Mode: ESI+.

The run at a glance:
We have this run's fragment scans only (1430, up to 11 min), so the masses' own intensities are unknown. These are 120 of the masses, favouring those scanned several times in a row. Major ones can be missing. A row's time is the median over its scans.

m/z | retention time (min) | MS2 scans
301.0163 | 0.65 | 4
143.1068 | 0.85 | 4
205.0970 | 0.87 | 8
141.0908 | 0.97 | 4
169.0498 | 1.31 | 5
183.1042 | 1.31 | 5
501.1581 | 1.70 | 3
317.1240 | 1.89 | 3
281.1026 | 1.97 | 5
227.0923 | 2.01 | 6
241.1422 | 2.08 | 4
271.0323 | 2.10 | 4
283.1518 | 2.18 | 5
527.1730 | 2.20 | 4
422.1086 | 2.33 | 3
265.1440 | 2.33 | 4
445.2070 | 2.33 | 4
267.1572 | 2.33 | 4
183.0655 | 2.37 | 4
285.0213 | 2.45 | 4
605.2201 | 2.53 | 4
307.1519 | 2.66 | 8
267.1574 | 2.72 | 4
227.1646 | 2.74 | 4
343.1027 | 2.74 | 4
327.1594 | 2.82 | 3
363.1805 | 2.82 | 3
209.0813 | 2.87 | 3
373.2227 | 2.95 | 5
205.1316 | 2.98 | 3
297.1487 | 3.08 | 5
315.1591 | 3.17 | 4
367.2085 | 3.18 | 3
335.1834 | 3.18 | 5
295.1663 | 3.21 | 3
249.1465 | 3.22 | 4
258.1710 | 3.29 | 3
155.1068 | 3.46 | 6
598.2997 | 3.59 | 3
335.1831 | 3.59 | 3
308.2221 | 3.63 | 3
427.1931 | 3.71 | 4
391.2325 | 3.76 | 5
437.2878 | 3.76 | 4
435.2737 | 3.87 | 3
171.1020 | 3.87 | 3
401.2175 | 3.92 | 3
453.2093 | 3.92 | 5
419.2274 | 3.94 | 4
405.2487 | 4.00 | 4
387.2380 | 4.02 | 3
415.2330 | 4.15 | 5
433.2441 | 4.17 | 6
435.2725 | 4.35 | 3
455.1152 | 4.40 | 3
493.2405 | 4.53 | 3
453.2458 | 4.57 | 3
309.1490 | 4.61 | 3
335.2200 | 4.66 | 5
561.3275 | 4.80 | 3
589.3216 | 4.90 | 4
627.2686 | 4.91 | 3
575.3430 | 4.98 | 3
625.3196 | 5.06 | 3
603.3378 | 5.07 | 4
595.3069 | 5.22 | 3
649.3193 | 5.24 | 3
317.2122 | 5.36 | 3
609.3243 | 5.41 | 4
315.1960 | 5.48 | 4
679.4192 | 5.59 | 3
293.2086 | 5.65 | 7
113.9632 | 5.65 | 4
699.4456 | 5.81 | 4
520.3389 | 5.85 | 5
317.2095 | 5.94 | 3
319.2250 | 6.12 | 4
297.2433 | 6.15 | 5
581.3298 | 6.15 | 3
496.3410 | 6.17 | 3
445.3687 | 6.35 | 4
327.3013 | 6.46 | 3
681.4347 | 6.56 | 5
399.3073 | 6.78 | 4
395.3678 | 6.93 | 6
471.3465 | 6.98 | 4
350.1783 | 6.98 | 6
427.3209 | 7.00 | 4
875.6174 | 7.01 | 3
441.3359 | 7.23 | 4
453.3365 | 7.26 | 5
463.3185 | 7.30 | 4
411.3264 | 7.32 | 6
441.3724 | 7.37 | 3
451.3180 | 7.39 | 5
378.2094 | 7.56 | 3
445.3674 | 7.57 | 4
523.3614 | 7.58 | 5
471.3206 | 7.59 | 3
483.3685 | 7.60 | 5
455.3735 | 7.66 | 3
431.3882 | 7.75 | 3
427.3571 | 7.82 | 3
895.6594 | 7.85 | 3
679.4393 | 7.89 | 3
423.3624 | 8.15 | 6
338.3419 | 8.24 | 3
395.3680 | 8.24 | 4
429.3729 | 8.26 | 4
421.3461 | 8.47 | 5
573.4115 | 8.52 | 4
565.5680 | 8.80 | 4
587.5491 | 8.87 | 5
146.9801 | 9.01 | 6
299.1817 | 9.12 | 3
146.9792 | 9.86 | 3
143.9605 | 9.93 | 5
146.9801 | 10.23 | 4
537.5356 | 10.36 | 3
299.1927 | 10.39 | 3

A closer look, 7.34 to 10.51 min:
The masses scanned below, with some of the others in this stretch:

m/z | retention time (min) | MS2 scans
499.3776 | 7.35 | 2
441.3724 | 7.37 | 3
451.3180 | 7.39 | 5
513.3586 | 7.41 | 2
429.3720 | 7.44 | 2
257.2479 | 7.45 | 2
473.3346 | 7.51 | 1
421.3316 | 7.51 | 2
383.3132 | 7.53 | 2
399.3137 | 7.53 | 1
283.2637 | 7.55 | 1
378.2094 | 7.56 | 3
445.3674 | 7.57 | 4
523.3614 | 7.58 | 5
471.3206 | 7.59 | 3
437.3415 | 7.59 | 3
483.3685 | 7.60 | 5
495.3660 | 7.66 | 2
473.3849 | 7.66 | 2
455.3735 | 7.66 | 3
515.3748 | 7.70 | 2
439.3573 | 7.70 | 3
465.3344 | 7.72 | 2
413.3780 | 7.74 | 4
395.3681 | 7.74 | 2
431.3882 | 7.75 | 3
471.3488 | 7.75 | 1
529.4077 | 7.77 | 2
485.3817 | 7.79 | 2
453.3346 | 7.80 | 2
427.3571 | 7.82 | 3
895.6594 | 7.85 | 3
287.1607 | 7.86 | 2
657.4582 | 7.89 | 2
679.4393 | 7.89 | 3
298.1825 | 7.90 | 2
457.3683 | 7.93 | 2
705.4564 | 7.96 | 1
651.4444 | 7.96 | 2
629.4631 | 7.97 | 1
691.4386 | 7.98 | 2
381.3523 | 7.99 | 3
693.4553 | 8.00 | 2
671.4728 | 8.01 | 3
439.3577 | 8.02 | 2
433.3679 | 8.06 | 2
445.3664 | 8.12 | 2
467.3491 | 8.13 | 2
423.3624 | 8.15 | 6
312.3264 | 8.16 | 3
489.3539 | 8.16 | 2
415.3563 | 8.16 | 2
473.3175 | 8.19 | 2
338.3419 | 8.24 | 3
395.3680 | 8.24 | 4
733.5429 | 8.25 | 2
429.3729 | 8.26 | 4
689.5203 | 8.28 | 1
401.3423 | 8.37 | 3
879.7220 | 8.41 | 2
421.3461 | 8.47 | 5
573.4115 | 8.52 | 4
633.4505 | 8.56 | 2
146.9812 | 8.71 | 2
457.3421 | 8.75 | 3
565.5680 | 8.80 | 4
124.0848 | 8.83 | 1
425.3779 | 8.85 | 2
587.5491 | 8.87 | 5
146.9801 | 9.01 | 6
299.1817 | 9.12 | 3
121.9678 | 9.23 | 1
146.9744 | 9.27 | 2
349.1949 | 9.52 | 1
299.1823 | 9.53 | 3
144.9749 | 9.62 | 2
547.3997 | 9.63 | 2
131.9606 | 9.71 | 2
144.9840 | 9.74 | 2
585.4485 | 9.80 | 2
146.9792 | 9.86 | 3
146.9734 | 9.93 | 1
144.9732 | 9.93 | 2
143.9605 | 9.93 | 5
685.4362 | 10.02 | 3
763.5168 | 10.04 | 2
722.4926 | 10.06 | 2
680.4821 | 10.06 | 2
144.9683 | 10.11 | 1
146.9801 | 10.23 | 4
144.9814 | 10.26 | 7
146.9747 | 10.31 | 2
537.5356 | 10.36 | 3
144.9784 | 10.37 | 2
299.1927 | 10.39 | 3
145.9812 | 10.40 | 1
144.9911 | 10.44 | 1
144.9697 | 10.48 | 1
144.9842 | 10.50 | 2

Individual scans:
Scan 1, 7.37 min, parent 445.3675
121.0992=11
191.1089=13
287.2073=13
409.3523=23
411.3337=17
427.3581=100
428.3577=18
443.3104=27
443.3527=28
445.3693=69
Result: Ion formula C29H49O3+; adduct and structure open.

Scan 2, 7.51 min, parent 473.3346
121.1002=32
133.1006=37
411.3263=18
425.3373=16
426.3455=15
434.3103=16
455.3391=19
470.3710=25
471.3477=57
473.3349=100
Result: Ion formula probably C24H51NaO5P+. A better scan would help confirm this.

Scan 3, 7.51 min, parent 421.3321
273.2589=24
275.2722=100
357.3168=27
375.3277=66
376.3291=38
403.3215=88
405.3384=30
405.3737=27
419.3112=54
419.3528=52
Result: Ion formula probably C26H45O4+.

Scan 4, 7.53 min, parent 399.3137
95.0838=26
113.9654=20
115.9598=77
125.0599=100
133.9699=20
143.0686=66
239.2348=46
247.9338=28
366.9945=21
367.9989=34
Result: Fragments with one fitting formula: 125.0599 C7H9O2+. Formula: undetermined. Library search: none.

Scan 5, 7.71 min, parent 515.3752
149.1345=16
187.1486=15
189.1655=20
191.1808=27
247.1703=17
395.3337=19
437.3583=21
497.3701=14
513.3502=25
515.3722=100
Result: Ion formula probably C32H51O5+. A better scan would help confirm this.

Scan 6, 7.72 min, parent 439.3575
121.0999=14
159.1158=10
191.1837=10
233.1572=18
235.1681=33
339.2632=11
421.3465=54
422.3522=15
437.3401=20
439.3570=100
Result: Ion formula C30H47O2+; adduct and structure open.

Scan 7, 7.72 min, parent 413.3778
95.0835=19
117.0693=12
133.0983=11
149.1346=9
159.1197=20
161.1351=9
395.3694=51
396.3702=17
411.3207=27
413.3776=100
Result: Ion formula C29H49O+; adduct and structure open.

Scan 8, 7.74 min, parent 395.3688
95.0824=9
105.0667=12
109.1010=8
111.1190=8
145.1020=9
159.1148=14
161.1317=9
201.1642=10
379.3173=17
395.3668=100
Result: Ion formula probably C29H47+. A better scan would help confirm this.

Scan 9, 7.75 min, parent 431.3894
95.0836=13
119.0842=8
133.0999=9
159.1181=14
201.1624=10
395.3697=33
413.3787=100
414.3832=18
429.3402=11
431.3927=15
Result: Ion formula C29H51O2+; adduct and structure open. A better scan would help confirm this.
Assigned peaks: 413.3787: C29H49O+ (loss of H2O); 431.3927: precursor

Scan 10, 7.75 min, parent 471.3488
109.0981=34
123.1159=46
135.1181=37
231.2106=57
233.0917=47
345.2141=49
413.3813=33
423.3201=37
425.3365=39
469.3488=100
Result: Fragments with one fitting formula: 123.1159 C9H15+. Formula: undetermined. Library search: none.

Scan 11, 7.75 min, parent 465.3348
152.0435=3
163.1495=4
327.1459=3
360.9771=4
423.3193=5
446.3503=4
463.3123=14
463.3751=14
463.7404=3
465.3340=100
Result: Ion formula probably C29H46NaO3+. Another ion of the same compound would help confirm this.

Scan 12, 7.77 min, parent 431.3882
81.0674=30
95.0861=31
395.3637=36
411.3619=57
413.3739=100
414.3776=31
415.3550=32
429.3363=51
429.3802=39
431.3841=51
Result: Ion formula probably C29H51O2+.

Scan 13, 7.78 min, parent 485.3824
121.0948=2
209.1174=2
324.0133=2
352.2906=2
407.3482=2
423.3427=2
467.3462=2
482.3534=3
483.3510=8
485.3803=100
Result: Ion formula probably C26H54NaO6+. A better scan would help confirm this.

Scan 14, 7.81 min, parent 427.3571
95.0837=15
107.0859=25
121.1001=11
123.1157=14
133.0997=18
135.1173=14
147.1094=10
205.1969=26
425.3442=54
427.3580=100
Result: Ion formula C29H47O2+; adduct and structure open.

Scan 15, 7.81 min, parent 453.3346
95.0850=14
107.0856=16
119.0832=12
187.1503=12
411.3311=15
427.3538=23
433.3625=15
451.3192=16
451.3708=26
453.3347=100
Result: Fragments with one fitting formula: 107.0856 C8H11+, 95.0850 C7H11+. Formula: undetermined. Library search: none.

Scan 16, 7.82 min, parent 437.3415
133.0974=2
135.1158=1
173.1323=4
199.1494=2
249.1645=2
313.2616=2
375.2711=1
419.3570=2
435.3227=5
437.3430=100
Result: Ion formula probably C30H45O2+.

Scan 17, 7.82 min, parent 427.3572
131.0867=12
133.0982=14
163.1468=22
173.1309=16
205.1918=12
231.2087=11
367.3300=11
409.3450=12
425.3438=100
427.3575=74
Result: Ion formula probably C29H47O2+.

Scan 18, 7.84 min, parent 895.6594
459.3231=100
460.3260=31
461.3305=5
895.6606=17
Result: Ion formula probably C60H88NaO4+.

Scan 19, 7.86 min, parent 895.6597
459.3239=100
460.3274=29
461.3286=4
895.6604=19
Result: Ion formula probably C60H88NaO4+.

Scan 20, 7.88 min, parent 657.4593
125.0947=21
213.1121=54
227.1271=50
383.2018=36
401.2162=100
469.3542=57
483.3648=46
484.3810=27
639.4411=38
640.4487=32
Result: Ion formula C36H65O10+; adduct and structure open. A better scan would help confirm this.

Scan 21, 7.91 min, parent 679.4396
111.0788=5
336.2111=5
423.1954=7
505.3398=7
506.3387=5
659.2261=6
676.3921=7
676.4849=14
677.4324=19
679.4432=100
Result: Formula: undetermined. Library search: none.

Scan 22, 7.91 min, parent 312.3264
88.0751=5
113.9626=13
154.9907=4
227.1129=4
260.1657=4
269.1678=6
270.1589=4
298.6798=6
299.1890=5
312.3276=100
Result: Fragments with one fitting formula: 88.0751 C4H10NO+. Formula: undetermined. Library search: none.

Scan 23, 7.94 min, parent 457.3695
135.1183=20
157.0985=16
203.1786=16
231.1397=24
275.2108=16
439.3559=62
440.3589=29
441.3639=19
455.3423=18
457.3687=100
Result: Ion formula probably C30H49O3+.

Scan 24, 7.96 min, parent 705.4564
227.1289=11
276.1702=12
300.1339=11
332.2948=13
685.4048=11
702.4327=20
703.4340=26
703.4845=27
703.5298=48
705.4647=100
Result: Formula: undetermined. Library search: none.

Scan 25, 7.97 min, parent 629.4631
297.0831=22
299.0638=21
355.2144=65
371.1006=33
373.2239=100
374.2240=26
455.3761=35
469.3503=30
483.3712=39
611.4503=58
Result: Mass differences fit H2O to 611.4503. Formula: undetermined. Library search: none.

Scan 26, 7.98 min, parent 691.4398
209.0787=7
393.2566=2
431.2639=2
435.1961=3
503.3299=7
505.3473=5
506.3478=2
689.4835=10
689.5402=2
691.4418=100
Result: Formula: undetermined. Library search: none.

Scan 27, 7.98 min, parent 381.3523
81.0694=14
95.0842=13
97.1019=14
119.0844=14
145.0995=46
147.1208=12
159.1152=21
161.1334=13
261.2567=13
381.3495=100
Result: Ion formula probably C28H45+.

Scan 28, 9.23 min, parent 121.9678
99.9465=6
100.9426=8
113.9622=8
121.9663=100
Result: Likely inorganic or metal-containing ion.

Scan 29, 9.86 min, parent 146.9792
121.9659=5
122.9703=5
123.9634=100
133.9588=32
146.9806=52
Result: Likely inorganic or metal-containing ion.

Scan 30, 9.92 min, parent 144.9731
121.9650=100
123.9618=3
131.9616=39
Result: Likely inorganic or metal-containing ion. A better scan would help confirm this.

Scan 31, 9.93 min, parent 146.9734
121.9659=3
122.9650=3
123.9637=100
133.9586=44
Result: Likely inorganic or metal-containing ion.

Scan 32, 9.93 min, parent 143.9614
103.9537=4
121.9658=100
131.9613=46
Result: Likely iron adduct ion: FeC2H4N2O2+. A better scan would help confirm this.

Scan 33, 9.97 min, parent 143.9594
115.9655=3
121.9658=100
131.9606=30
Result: Likely inorganic or metal-containing ion.

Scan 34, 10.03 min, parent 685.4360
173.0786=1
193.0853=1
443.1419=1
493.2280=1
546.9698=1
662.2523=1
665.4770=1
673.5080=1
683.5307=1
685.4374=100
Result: Ion formula C42H63NaO4P+; adduct and structure open. Another ion of the same compound would help confirm this.

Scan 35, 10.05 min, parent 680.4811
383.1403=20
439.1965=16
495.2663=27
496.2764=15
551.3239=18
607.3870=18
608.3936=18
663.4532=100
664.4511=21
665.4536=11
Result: Likely Tris(2,4-di-tert-butylphenyl)phosphate, CC(C)(C)c1ccc(OP(=O)(Oc2ccc(C(C)(C)C)cc2C(C)(C)C)Oc2ccc(C(C)(C)C)cc2C(C)(C)C)c(C(C)(C)C)c1 (C42H63O4P, [M+NH4]+). Class: Organic phosphoric acids and derivatives.
Assigned peaks: 383.1403: C22H24O4P+; 495.2663: C30H40O4P+ (loss of C12H27N); 663.4532: C42H64O4P+ (loss of NH3); 665.4536: C41H64NO4P+•
Structure candidates for C42H63O4P [M+NH4]+, most likely first: Tris(2,4-di-tert-butylphenyl)phosphate, CC(C)(C)c1ccc(OP(=O)(Oc2ccc(C(C)(C)C)cc2C(C)(C)C)Oc2ccc(C(C)(C)C)cc2C(C)(C)C)c(C(C)(C)C)c1, p=0.79; other, p=0.21

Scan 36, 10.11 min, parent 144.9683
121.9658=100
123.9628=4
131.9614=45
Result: Likely inorganic or metal-containing ion.

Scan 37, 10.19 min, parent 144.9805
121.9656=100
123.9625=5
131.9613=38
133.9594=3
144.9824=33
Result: Likely inorganic or metal-containing ion.

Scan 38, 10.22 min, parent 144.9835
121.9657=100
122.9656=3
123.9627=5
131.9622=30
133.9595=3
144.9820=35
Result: Likely inorganic or metal-containing ion.

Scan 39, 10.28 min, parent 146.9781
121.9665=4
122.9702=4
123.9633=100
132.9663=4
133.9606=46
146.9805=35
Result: Likely inorganic or metal-containing ion.

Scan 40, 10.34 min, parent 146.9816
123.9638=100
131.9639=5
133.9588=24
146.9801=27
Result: Likely inorganic or metal-containing ion.

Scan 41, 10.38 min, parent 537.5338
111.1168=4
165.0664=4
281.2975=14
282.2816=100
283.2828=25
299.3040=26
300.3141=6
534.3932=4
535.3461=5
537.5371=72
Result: Ion formula probably C34H69N2O2+. A better scan would help confirm this.

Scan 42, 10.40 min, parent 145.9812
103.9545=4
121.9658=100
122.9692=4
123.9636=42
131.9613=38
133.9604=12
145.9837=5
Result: Likely inorganic or metal-containing ion.

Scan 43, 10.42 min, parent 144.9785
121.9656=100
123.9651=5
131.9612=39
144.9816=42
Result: Likely inorganic or metal-containing ion.

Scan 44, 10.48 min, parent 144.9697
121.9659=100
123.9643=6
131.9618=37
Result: Likely inorganic or metal-containing ion. A better scan would help confirm this.

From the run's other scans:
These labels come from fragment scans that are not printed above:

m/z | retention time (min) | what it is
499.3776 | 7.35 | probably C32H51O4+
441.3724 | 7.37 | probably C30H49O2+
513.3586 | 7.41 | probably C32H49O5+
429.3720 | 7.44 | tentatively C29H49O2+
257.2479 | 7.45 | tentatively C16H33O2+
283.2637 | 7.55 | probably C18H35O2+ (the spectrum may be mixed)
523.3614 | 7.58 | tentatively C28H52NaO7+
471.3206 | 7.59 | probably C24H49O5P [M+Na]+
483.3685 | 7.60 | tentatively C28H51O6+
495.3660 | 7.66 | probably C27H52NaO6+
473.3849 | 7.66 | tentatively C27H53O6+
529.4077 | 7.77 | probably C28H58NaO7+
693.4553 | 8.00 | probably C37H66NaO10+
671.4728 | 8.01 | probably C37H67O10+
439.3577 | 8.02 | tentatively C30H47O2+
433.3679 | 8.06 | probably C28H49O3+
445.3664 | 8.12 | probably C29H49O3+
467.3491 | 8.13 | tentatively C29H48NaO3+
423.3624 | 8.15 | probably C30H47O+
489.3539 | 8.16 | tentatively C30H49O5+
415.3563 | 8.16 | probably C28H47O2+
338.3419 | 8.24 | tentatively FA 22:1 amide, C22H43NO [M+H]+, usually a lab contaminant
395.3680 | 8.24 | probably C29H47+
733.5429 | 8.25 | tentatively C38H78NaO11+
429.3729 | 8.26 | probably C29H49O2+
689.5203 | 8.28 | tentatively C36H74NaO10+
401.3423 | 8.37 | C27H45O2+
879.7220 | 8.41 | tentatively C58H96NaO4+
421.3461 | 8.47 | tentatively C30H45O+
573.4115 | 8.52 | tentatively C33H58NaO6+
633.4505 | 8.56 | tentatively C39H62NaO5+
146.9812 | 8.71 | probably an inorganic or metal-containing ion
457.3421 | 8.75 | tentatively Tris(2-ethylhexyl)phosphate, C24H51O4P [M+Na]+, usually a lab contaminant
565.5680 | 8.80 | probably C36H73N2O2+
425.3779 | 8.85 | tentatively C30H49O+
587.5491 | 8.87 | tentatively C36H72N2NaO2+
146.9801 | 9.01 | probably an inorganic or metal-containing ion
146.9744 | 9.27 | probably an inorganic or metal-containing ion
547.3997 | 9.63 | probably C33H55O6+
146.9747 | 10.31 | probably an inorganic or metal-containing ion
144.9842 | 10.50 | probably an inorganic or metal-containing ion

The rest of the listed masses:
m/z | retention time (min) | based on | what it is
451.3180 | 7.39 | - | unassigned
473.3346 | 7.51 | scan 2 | tentatively C24H51NaO5P+
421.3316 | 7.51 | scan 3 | tentatively C26H45O4+
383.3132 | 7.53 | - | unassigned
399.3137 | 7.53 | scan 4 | unassigned
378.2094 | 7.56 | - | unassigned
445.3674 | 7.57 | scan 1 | probably C29H49O3+
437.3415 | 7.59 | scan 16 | tentatively C30H45O2+
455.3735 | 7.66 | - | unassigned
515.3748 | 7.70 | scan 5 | tentatively C32H51O5+
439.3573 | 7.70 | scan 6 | probably C30H47O2+
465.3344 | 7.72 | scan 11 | tentatively C29H46NaO3+
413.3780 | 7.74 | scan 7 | probably C29H49O+
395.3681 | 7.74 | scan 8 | tentatively C29H47+
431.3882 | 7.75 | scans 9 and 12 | probably C29H51O2+
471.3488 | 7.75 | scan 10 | unassigned
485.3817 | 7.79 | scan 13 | tentatively C26H54NaO6+
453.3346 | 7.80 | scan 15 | unassigned
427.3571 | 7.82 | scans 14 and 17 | probably C29H47O2+
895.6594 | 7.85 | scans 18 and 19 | tentatively C60H88NaO4+
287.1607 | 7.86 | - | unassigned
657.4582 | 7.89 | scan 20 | probably C36H65O10+
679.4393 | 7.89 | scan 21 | unassigned
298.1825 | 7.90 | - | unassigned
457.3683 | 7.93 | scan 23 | tentatively C30H49O3+
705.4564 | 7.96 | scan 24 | unassigned
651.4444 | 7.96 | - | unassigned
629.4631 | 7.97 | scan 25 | unassigned
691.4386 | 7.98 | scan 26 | unassigned
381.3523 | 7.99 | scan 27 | tentatively C28H45+
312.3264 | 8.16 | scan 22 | unassigned
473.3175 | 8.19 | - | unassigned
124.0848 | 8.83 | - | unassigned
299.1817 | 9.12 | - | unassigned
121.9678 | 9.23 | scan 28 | probably an inorganic or metal-containing ion
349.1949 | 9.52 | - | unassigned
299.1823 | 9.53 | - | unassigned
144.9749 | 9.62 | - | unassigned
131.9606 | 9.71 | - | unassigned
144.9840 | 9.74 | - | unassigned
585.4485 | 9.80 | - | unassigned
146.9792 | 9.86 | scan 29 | probably an inorganic or metal-containing ion
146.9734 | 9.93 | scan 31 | probably an inorganic or metal-containing ion
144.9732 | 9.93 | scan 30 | probably an inorganic or metal-containing ion
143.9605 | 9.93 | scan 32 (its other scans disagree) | probably an iron adduct ion
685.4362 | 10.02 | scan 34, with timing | probably [M+Na]+ of the molecule that gives 680.4821 (likely Tris(2,4-di-tert-butylphenyl)phosphate), usually a lab contaminant
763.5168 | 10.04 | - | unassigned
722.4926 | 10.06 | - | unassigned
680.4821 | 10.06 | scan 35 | likely Tris(2,4-di-tert-butylphenyl)phosphate, C42H63O4P [M+NH4]+, usually a lab contaminant
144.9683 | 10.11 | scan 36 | probably an inorganic or metal-containing ion
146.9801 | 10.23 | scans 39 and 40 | probably an inorganic or metal-containing ion
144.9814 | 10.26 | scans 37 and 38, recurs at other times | probably an inorganic or metal-containing ion (perhaps background, or a peak's tail)
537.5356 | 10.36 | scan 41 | tentatively C34H69N2O2+
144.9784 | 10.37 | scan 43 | probably an inorganic or metal-containing ion
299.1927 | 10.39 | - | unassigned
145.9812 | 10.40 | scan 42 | probably an inorganic or metal-containing ion
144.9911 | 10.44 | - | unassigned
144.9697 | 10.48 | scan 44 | probably an inorganic or metal-containing ion

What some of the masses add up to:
- At 10.06 min, 2 masses probably come from one molecule, likely Tris(2,4-di-tert-butylphenyl)phosphate (C42H63O4P), usually a lab contaminant: 680.4821 [M+NH4]+ and 685.4362 [M+Na]+.